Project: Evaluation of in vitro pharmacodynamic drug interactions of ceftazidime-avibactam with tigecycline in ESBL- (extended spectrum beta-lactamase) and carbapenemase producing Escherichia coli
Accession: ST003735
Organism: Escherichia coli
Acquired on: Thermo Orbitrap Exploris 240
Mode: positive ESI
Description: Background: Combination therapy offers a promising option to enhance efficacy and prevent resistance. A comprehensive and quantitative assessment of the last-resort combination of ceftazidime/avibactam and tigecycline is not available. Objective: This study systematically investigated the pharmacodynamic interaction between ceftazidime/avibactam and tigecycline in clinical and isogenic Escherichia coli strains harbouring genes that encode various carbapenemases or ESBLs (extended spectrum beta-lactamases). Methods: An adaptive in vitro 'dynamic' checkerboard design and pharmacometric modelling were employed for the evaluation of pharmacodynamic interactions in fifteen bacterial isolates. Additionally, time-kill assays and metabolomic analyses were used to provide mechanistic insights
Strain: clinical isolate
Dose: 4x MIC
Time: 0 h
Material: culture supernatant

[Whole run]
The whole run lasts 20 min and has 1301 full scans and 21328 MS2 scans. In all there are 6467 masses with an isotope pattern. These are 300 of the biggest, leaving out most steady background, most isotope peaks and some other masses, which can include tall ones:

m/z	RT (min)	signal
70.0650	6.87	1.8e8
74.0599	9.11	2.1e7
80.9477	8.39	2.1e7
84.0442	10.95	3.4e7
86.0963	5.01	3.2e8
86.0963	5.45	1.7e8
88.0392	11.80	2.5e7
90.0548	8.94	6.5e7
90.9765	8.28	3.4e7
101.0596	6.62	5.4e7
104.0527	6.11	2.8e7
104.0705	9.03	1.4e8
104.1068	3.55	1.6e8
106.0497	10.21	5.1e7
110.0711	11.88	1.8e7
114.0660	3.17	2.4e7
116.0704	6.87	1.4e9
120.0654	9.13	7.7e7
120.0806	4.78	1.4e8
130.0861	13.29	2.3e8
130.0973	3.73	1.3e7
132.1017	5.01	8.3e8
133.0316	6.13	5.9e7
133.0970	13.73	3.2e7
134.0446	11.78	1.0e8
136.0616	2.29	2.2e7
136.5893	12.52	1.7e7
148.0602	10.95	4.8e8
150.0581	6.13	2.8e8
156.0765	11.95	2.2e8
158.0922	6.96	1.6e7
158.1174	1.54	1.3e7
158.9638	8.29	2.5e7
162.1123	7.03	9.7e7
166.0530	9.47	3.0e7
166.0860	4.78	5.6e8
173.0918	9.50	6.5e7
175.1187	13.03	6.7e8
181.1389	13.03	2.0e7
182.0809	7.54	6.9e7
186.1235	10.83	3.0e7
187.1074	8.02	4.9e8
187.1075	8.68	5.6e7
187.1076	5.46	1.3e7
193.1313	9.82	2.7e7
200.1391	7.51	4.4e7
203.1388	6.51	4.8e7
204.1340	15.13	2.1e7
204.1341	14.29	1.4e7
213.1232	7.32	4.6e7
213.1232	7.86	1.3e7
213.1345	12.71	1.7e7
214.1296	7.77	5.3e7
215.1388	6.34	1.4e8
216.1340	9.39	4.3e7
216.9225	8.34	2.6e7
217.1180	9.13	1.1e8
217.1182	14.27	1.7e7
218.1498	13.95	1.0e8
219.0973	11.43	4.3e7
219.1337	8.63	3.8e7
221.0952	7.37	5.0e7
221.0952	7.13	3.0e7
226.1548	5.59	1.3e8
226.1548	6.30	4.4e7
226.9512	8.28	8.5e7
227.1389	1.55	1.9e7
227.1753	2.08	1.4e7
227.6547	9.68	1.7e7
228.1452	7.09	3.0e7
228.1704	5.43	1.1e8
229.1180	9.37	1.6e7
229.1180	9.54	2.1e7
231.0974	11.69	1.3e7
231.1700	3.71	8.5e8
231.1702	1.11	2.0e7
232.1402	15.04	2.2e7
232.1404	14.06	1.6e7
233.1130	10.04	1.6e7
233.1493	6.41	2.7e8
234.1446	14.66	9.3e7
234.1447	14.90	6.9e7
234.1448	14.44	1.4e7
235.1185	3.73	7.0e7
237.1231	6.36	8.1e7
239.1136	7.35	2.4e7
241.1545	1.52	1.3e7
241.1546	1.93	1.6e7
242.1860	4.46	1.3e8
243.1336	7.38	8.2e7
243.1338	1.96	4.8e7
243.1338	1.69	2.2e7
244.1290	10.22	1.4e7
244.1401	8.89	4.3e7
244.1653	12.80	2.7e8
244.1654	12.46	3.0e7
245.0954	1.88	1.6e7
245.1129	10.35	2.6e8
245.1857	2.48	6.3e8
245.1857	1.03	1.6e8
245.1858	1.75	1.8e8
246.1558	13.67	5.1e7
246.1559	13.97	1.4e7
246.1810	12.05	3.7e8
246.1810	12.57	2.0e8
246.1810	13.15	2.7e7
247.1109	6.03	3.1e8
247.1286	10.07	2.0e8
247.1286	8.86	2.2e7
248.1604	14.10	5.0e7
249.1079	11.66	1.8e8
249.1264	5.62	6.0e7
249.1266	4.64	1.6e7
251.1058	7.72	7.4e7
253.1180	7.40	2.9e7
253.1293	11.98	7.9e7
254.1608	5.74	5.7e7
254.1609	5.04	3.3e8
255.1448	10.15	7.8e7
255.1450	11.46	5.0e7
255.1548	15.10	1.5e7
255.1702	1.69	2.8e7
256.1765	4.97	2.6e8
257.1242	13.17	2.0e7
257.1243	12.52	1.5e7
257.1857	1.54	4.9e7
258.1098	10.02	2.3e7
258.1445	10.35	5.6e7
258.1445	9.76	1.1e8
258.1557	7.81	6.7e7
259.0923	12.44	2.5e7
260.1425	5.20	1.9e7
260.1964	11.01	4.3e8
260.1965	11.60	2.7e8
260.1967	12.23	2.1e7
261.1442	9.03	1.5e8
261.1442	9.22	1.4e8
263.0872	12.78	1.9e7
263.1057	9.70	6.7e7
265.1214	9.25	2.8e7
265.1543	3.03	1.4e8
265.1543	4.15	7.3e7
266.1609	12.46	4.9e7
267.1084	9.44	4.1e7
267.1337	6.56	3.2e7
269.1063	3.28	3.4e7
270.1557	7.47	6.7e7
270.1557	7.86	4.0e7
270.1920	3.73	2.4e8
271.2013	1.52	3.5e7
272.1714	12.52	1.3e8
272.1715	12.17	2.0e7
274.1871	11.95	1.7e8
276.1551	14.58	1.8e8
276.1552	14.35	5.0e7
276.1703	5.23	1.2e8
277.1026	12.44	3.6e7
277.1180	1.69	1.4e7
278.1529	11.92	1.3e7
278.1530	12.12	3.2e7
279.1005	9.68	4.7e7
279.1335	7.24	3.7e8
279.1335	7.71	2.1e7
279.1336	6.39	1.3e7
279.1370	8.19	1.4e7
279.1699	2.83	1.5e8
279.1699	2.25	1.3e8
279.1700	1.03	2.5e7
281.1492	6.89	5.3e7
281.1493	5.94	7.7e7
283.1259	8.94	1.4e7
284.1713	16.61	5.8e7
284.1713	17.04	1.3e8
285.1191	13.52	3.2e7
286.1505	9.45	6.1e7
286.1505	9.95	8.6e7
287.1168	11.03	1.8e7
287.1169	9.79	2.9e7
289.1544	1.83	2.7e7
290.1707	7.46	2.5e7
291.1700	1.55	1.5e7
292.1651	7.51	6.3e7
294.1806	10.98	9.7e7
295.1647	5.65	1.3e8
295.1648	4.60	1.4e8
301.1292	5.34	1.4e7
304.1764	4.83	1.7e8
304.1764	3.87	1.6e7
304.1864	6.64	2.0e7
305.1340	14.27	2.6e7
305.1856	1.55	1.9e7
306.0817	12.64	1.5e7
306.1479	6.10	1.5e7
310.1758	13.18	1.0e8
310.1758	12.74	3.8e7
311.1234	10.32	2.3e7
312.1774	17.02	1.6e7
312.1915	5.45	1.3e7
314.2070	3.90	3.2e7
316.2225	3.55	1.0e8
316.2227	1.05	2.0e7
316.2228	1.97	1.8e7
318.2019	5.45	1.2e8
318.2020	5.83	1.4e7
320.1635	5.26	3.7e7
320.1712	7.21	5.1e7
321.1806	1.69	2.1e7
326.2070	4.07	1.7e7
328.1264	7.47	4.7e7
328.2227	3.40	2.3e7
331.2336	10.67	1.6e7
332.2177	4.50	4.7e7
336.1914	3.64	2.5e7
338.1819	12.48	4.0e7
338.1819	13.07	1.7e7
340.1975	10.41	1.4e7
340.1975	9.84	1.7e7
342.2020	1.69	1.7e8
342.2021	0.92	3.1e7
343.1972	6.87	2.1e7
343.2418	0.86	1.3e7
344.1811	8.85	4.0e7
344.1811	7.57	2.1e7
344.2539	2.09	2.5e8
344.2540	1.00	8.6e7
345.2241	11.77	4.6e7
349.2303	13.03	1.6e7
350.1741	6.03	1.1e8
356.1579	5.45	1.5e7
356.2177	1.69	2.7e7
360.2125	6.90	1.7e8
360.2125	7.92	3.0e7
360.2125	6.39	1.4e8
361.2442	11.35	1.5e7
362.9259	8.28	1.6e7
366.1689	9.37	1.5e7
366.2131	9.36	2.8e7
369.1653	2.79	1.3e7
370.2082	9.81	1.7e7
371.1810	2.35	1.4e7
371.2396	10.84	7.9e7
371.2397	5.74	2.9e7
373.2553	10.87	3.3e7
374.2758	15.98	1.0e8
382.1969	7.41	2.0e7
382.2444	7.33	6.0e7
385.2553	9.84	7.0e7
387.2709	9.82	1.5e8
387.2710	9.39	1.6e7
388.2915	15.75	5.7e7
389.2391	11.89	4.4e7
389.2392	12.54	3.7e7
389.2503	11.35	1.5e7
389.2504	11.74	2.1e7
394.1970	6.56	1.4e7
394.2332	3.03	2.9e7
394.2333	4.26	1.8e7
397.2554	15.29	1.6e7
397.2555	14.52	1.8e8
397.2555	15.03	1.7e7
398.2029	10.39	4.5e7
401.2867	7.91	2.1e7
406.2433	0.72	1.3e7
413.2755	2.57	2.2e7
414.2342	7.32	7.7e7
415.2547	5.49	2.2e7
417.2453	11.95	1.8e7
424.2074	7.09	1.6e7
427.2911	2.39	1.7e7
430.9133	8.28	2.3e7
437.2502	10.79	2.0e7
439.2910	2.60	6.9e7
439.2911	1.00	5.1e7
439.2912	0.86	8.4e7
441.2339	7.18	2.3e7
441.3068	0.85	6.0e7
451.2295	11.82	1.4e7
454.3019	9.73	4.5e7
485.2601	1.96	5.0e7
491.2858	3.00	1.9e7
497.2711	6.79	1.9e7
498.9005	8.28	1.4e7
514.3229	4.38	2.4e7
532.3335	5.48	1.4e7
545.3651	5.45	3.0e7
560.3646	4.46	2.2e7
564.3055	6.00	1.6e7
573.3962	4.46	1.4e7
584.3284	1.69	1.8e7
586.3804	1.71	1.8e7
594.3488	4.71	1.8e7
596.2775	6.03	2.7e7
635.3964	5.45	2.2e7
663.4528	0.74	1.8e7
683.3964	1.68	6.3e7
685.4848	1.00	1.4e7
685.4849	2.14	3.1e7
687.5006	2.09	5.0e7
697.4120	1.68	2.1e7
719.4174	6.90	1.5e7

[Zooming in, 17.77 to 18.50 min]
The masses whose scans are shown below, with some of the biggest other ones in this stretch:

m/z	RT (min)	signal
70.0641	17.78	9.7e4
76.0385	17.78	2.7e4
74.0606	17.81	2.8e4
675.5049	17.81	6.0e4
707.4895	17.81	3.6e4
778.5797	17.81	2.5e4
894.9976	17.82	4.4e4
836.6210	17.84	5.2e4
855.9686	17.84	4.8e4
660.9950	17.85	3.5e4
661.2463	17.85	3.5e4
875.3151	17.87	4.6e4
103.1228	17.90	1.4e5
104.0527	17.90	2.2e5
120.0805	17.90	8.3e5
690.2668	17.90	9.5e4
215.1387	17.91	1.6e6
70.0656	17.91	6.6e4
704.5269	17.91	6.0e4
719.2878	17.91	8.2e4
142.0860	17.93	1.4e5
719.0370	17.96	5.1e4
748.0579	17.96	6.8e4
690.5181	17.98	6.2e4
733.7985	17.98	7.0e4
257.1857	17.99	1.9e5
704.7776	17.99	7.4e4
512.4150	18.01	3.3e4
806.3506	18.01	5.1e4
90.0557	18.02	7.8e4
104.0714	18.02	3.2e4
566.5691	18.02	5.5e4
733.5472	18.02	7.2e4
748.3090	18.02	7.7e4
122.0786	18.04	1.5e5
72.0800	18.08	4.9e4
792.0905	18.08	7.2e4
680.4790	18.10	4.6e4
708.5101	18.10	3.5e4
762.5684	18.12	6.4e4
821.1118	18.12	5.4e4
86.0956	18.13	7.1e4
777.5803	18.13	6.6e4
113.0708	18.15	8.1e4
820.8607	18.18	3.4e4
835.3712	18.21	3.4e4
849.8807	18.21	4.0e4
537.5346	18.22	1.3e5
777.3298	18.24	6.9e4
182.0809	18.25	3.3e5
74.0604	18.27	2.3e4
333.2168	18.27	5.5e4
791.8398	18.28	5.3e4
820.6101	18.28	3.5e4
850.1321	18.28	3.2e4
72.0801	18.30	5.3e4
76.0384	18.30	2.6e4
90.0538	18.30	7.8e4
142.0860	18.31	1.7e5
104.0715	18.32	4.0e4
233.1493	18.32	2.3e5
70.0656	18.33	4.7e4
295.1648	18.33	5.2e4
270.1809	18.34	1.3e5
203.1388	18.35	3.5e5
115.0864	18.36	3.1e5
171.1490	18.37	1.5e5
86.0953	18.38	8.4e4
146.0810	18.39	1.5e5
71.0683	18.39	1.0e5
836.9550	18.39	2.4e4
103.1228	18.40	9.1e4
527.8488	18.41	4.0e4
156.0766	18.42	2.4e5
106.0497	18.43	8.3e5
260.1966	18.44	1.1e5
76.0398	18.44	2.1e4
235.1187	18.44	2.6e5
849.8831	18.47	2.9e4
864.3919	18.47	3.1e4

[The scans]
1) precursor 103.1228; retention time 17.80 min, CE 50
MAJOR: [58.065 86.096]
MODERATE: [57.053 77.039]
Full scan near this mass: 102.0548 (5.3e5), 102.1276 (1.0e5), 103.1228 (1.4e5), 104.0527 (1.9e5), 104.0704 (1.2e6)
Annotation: Likely formula C5H14N2 ([M+H]+, ion C5H15N2+). Estimated probability 0.98. Class: Organonitrogen compounds.
Fragment ions:
58.065 C3H8N+ (C2H7N lost)
86.096 C5H12N+ (NH3 lost)
Structure candidates for C5H14N2 [M+H]+, most likely first:
Dimethylaminopropylamine, CN(C)CCCN (13%)
Cadaverine, NCCCCCN (5%)
N'-ethylpropane-1,3-diamine, CCNCCCN (4%)
not listed (78%)

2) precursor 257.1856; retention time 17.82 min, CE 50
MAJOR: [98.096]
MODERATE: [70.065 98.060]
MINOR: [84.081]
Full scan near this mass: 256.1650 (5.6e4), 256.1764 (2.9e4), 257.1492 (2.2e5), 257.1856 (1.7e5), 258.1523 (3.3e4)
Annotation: Ion formula C13H25N2O3+; adduct and structure open. Estimated probability 0.97.
Fragment ions:
70.065 C4H8N+ (C9H17NO3 lost)
84.081 C5H10N+ (C8H15NO3 lost)
98.060 C5H8NO+ (C8H17NO2 lost)
98.096 C6H12N+ (C7H13NO3 lost)

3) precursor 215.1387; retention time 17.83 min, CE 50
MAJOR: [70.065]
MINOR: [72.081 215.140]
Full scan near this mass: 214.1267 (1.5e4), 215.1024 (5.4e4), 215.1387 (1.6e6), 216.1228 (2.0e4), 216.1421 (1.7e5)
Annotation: Likely formula C10H18N2O3 ([M+H]+, ion C10H19N2O3+). Estimated probability 0.99. Class: Carboxylic acids and derivatives.
Fragment ions:
70.065 C4H8N+ (C6H11NO3 lost)
215.140 C10H19N2O3+ precursor
Structure candidates for C10H18N2O3 [M+H]+, most likely first:
H-Pro-Val-OH, CC(C)C(NC(=O)C1CCCN1)C(=O)O (41%)
not listed (59%)

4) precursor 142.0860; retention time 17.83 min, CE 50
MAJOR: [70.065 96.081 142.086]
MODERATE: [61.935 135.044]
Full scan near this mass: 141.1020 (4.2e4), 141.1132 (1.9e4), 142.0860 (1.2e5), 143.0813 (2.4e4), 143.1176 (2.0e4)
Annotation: Ion formula C7H12NO2+; adduct and structure open. Estimated probability 1.00.
Fragment ions:
70.065 C4H8N+ (C3H4O2 lost)
96.081 C6H10N+ (CH2O2 lost)
142.086 C7H12NO2+ precursor

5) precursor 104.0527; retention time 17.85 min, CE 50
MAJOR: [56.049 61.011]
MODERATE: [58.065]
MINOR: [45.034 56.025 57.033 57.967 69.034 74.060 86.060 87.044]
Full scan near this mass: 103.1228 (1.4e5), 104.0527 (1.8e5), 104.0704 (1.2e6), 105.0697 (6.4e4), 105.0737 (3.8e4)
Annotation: Ion formula C4H10NS+; adduct and structure open. Possibly formed in the source. Estimated probability 1.00.
Fragment ions:
56.049 C3H6N+ (CH4S lost)
58.065 C3H8N+ (CH2S lost)
61.011 C2H5S+ (C2H5N lost)

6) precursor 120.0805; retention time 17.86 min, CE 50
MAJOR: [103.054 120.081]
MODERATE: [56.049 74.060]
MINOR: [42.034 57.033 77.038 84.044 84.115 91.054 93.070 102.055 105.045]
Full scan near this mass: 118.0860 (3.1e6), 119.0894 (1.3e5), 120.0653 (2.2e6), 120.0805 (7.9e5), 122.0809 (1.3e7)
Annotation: Ion formula C8H10N+; adduct and structure open. Possibly formed in the source. Estimated probability 1.00.
Fragment ions:
42.034 C2H4N+ (C6H6 lost)
56.049 C3H6N+ (C5H4 lost)
77.038 C6H5+ (C2H5N lost)
91.054 C7H7+ (CH3N lost)
93.070 C7H9+ (HCN lost)
103.054 C8H7+ (NH3 lost)
120.081 C8H10N+ precursor

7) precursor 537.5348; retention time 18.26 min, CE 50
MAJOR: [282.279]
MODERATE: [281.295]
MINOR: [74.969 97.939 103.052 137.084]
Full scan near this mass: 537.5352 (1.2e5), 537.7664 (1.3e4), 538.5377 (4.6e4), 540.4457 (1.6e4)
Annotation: Ion formula C34H69N2O2+; adduct and structure open. Estimated probability 0.92.
Fragment ions:
281.295 C18H37N2+
282.279 C18H36NO+
Structure candidates for C34H68N2O2 [M+H]+, most likely first:
N-[2-(hexadecanoylamino)ethyl]hexadecanamide, CCCCCCCCCCCCCCCC(=O)NCCNC(=O)CCCCCCCCCCCCCCC (46%)
2-hexyl-N-[2-(2-hexyldecanoylamino)ethyl]decanamide, CCCCCCCCC(CCCCCC)C(=O)NCCNC(=O)C(CCCCCC)CCCCCCCC (5%)
not listed (49%)

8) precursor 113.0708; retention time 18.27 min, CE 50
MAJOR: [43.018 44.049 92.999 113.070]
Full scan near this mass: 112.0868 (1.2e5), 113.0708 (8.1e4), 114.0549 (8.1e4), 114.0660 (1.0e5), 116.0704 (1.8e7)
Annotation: Ion formula C5H9N2O+; adduct and structure open. Estimated probability 0.96.
Fragment ions:
43.018 C2H3O+ (C3H6N2 lost)
44.049 C2H6N+ (C3H3NO lost)
113.070 C5H9N2O+ precursor

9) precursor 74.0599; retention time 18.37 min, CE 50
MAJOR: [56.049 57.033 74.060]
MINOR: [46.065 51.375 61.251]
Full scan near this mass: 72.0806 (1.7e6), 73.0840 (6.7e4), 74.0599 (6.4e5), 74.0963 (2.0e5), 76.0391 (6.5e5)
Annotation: Likely formula C3H7NO ([M+H]+, ion C3H8NO+). Estimated probability 0.89.
Fragment ions:
46.065 C2H8N+ (CO lost)
56.049 C3H6N+ (H2O lost)
57.033 C3H5O+ (NH3 lost)
74.060 C3H8NO+ precursor
Structure candidates for C3H7NO [M+H]+, most likely first:
Aminoacetone, CC(=O)CN (39%)
Propanamide, CCC(N)=O (9%)
2-aminoprop-2-en-1-ol, C=C(N)CO (3%)
not listed (49%)

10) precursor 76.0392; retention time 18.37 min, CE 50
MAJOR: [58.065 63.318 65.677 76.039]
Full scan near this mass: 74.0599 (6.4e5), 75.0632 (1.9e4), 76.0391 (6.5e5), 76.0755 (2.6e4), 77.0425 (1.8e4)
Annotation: Ion formula C2H6NO2+; adduct and structure open. A better scan would help confirm this.

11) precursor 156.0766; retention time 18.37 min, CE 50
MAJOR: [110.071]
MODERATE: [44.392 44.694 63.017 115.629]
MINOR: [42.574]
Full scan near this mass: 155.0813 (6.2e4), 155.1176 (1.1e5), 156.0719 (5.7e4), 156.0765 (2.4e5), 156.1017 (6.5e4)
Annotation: Likely formula C6H9N3O2 ([M+H]+, ion C6H10N3O2+). A better scan would help confirm this. Estimated probability 0.91.
Fragment ions:
110.071 C5H8N3+ (CH2O2 lost)
Structure candidates for C6H9N3O2 [M+H]+, most likely first:
2-(2-amino-1H-imidazol-5-yl)propanoic acid, CC(C(=O)O)c1cnc(N)[nH]1 (32%)
histidine, NC(Cc1c[nH]cn1)C(=O)O (11%)
not listed (57%)

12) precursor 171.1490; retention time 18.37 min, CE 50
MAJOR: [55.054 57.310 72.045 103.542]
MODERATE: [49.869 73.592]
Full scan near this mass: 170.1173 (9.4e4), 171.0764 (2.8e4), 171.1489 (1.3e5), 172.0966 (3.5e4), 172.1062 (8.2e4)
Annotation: Likely formula C9H18N2O ([M+H]+, ion C9H19N2O+). Much of the strong signal is not assigned to this ion.

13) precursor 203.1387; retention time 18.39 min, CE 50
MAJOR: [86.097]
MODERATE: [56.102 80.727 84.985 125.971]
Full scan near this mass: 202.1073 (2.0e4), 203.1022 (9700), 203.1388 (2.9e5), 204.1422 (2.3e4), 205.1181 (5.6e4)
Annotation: Best ion formula, uncertain: C9H19N2O3+. Much of the strong signal is not assigned to this ion.

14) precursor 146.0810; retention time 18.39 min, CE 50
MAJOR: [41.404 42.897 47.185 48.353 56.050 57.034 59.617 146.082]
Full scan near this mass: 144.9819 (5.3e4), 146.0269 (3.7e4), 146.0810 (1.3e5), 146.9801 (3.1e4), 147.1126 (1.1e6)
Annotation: Ion formula C6H12NO3+; adduct and structure open.

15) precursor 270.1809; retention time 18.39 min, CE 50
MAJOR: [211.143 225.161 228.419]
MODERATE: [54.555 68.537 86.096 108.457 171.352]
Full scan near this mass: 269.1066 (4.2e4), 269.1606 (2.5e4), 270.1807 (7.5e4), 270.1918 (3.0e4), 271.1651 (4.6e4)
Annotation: Best ion formula, uncertain: C13H24N3O3+. A better scan would help confirm this. Much of the strong signal is not assigned to this ion.

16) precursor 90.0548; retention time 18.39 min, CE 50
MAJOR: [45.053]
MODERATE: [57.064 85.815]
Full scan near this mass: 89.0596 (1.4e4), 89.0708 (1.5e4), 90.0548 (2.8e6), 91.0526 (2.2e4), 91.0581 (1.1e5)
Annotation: Ion formula C3H8NO2+; adduct and structure open. A better scan would help confirm this. Much of the strong signal is not assigned to this ion.

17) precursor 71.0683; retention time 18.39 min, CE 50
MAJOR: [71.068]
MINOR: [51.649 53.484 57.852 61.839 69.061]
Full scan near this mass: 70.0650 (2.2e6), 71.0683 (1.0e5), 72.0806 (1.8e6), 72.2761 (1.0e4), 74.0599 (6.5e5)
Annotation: Best ion formula, uncertain: C4H8N+. The selected precursor is its M+1 isotope peak.

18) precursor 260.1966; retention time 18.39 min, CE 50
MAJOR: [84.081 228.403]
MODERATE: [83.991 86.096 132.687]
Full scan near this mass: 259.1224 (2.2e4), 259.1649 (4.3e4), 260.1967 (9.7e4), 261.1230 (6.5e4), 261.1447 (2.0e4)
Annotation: Tentatively H-Lys-Leu-OH, CC(C)CC(NC(=O)C(N)CCCCN)C(=O)O or a related isomer (C12H25N3O3, [M+H]+). Estimated probability 0.56. Class: Carboxylic acids and derivatives.
Fragment ions:
84.081 C5H10N+ (C7H16N2O3 lost)
86.096 C5H12N+ (C7H14N2O3 lost)
Structure candidates for C12H25N3O3 [M+H]+, most likely first:
H-Lys-Leu-OH, CC(C)CC(NC(=O)C(N)CCCCN)C(=O)O (10%)
not listed (90%)

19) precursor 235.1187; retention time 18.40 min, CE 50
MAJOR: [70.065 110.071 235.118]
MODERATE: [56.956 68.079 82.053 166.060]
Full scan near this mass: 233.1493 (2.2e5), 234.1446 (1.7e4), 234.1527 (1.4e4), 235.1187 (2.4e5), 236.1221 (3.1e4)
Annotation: Likely Cyclo(his-pro), O=C1C(Cc2cnc[nH]2)N=C(O)C2CCCN12 (C11H14N4O2, [M+H]+). Estimated probability 0.84. Class: Carboxylic acids and derivatives.
Fragment ions:
70.065 C4H8N+ pyrrolinium (proline/pyrrolidine immonium)
110.071 C5H8N3+ histidine immonium
166.060 C7H8N3O2+ (C4H7N lost)
235.118 C11H15N4O2+ precursor
Structure candidates for C11H14N4O2 [M+H]+, most likely first:
Cyclo(his-pro), O=C1C(Cc2cnc[nH]2)N=C(O)C2CCCN12 (84%)
not listed (16%)

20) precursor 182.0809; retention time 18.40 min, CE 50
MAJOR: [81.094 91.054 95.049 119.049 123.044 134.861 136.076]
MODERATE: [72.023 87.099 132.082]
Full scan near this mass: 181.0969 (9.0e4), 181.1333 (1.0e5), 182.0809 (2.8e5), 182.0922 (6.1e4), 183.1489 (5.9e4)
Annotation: Likely Tyrosine, NC(Cc1ccc(O)cc1)C(=O)O (C9H11NO3, [M+H]+). Estimated probability 0.88. Class: Carboxylic acids and derivatives.
Fragment ions:
91.054 C7H7+ benzyl/tropylium
95.049 C6H7O+ from *c1ccc(O)cc1
119.049 C8H7O+ (CH5NO2 lost)
123.044 C7H7O2+ (C2H5NO lost)
136.076 C8H10NO+ tyrosine immonium
Structure candidates for C9H11NO3 [M+H]+, most likely first:
Tyrosine, NC(Cc1ccc(O)cc1)C(=O)O (88%)
not listed (12%)

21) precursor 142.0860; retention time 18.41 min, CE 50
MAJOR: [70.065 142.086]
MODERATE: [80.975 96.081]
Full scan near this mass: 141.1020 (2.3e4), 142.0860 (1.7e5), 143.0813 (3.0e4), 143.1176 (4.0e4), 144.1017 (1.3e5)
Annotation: Ion formula C7H12NO2+; adduct and structure open. Estimated probability 0.99.
Fragment ions:
70.065 C4H8N+ (C3H4O2 lost)
96.081 C6H10N+ (CH2O2 lost)
142.086 C7H12NO2+ precursor
Structure candidates for C7H11NO2 [M+H]+, most likely first:
ethenyl (2S)-pyrrolidine-2-carboxylate, C=COC(=O)C1CCCN1 (5%)
CC1OC(=O)C2CCCN12 (4%)
1-ethenylpyrrolidine-2-carboxylic acid, C=CN1CCCC1C(=O)O (3%)
not listed (88%)

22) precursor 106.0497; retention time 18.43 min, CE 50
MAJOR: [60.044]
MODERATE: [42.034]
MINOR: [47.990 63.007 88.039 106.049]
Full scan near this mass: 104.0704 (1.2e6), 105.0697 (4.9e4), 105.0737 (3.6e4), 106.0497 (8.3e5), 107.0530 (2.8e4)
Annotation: Likely SERINE, NC(CO)C(=O)O (C3H7NO3, [M+H]+). Estimated probability 0.72. Class: Carboxylic acids and derivatives.
Fragment ions:
42.034 C2H4N+ (CH2O2 + H2O lost)
60.044 C2H6NO+ (CH2O2 lost)
88.039 C3H6NO2+ (H2O lost)
106.049 C3H8NO3+ precursor
Structure candidates for C3H7NO3 [M+H]+, most likely first:
SERINE, NC(CO)C(=O)O (72%)
not listed (28%)

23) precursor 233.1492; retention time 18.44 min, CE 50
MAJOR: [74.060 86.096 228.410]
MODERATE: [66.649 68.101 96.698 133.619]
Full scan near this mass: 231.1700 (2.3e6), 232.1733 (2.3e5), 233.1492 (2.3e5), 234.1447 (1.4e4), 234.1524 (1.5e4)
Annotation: Likely formula C10H20N2O4 ([M+H]+, ion C10H21N2O4+). Estimated probability 0.72. Class: Carboxylic acids and derivatives.
Fragment ions:
74.060 C3H8NO+ (C7H13NO3 lost)
86.096 C5H12N+ (C5H9NO4 lost)

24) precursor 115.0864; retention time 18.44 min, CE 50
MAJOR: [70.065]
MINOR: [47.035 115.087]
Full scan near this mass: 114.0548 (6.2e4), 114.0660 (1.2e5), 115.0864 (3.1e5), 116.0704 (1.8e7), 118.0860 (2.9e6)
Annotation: Likely formula C5H10N2O ([M+H]+, ion C5H11N2O+). Estimated probability 0.78. Class: Carboxylic acids and derivatives. A better scan would help confirm this.
Fragment ions:
70.065 C4H8N+ (CH3NO lost)
115.087 C5H11N2O+ precursor
Structure candidates for C5H10N2O [M+H]+, most likely first:
prolinamide, NC(=O)C1CCCN1 (29%)
3-aminopiperidin-2-one, NC1CCCNC1=O (3%)
not listed (68%)

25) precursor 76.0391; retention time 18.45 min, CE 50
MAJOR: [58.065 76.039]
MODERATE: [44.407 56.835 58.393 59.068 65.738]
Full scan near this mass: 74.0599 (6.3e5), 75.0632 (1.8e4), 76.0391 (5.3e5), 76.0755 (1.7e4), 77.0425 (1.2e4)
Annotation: Best ion formula, uncertain: C2H6NO2+. Much of the strong signal is not assigned to this ion.

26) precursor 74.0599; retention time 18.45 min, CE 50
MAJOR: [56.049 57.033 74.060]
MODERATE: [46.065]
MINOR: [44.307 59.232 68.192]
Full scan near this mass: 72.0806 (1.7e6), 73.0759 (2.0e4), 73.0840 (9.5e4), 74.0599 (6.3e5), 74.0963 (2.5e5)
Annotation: Likely formula C3H7NO ([M+H]+, ion C3H8NO+). Estimated probability 0.89.
Fragment ions:
46.065 C2H8N+ (CO lost)
56.049 C3H6N+ (H2O lost)
57.033 C3H5O+ (NH3 lost)
74.060 C3H8NO+ precursor
Structure candidates for C3H7NO [M+H]+, most likely first:
Aminoacetone, CC(=O)CN (39%)
Propanamide, CCC(N)=O (9%)
2-aminoprop-2-en-1-ol, C=C(N)CO (3%)
not listed (49%)

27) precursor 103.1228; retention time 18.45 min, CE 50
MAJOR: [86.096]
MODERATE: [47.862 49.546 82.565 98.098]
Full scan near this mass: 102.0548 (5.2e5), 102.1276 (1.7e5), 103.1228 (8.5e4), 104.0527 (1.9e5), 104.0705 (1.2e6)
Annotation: Ion formula C5H15N2+; adduct and structure open. A better scan would help confirm this.

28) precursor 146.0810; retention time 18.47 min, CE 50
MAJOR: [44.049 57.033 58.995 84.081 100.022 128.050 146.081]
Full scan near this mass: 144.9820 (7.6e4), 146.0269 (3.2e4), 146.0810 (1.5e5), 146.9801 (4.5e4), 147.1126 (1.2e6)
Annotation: Ion formula C6H12NO3+; adduct and structure open. A better scan would help confirm this. Estimated probability 0.97.
Fragment ions:
44.049 C2H6N+ (C4H6O3 lost)
57.033 C3H5O+ (C3H7NO2 lost)
84.081 C5H10N+ (CH2O3 lost)
146.081 C6H12NO3+ precursor
Structure candidates for C6H11NO3 [M+H]+, most likely first:
O=C(O)C1CCC(O)CN1 (14%)
O=C(O)C1CC(O)CCN1 (6%)
not listed (80%)

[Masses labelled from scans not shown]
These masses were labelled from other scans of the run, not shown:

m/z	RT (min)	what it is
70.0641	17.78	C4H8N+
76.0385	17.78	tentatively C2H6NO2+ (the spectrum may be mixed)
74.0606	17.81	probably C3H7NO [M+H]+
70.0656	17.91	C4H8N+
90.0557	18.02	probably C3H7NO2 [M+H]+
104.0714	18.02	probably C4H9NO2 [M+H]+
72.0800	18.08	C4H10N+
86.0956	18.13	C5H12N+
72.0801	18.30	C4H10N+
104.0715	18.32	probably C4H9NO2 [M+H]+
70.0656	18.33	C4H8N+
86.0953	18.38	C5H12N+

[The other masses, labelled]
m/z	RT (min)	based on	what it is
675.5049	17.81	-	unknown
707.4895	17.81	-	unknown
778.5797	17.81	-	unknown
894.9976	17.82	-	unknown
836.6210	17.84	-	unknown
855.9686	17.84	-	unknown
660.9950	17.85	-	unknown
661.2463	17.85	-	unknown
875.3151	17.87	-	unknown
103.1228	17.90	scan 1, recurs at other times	probably C5H14N2 [M+H]+ (perhaps background, or a peak's tail)
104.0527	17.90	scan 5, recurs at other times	C4H10NS+ (perhaps background, or a peak's tail)
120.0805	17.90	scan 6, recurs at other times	C8H10N+ (perhaps background, or a peak's tail)
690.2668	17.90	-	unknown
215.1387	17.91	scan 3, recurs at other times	probably C10H18N2O3 [M+H]+ (perhaps background, or a peak's tail)
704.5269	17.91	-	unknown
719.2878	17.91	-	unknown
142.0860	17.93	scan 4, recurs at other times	C7H12NO2+ (perhaps background, or a peak's tail)
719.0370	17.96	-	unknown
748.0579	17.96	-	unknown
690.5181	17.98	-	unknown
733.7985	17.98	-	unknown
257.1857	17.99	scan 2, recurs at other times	C13H25N2O3+ (perhaps background, or a peak's tail)
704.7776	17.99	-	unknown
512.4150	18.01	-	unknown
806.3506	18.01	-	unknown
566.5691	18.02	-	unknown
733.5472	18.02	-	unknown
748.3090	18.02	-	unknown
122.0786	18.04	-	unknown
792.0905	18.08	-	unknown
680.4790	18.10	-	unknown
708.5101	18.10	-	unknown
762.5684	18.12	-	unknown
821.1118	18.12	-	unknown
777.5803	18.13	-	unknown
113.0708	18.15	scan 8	C5H9N2O+
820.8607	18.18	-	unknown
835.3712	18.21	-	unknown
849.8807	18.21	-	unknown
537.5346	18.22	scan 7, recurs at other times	C34H69N2O2+ (perhaps background, or a peak's tail)
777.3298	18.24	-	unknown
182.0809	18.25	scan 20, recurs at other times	likely Tyrosine, C9H11NO3 [M+H]+ (perhaps background, or a peak's tail)
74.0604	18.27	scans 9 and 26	probably C3H7NO [M+H]+
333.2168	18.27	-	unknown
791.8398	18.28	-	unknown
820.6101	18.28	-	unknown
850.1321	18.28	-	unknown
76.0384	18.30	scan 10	probably C2H6NO2+
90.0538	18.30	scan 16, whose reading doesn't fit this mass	unknown
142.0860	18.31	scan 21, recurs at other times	C7H12NO2+ (perhaps background, or a peak's tail)
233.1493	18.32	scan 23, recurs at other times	probably C10H20N2O4 [M+H]+ (perhaps background, or a peak's tail)
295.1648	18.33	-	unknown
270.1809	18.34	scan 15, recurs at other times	tentatively C13H24N3O3+ (the spectrum may be mixed) (perhaps background, or a peak's tail)
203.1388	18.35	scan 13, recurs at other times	tentatively C9H19N2O3+ (the spectrum may be mixed) (perhaps background, or a peak's tail)
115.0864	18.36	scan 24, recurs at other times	probably C5H10N2O [M+H]+ (perhaps background, or a peak's tail)
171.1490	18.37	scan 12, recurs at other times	probably C9H18N2O [M+H]+ (the spectrum may be mixed) (perhaps background, or a peak's tail)
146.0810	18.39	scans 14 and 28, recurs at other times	probably C6H12NO3+ (perhaps background, or a peak's tail)
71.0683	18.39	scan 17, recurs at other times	perhaps an isotope peak of C4H8N+ (perhaps background, or a peak's tail)
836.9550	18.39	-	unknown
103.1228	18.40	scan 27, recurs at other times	probably C5H15N2+ (perhaps background, or a peak's tail)
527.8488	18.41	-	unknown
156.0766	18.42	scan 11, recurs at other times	probably C6H9N3O2 [M+H]+ (perhaps background, or a peak's tail)
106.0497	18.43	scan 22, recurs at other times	likely SERINE, C3H7NO3 [M+H]+ (perhaps background, or a peak's tail)
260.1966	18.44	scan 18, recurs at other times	tentatively H-Lys-Leu-OH or an isomer, C12H25N3O3 [M+H]+ (perhaps background, or a peak's tail)
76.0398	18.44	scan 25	tentatively C2H6NO2+ (the spectrum may be mixed)
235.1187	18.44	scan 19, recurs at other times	likely Cyclo(his-pro), C11H14N4O2 [M+H]+ (perhaps background, or a peak's tail)
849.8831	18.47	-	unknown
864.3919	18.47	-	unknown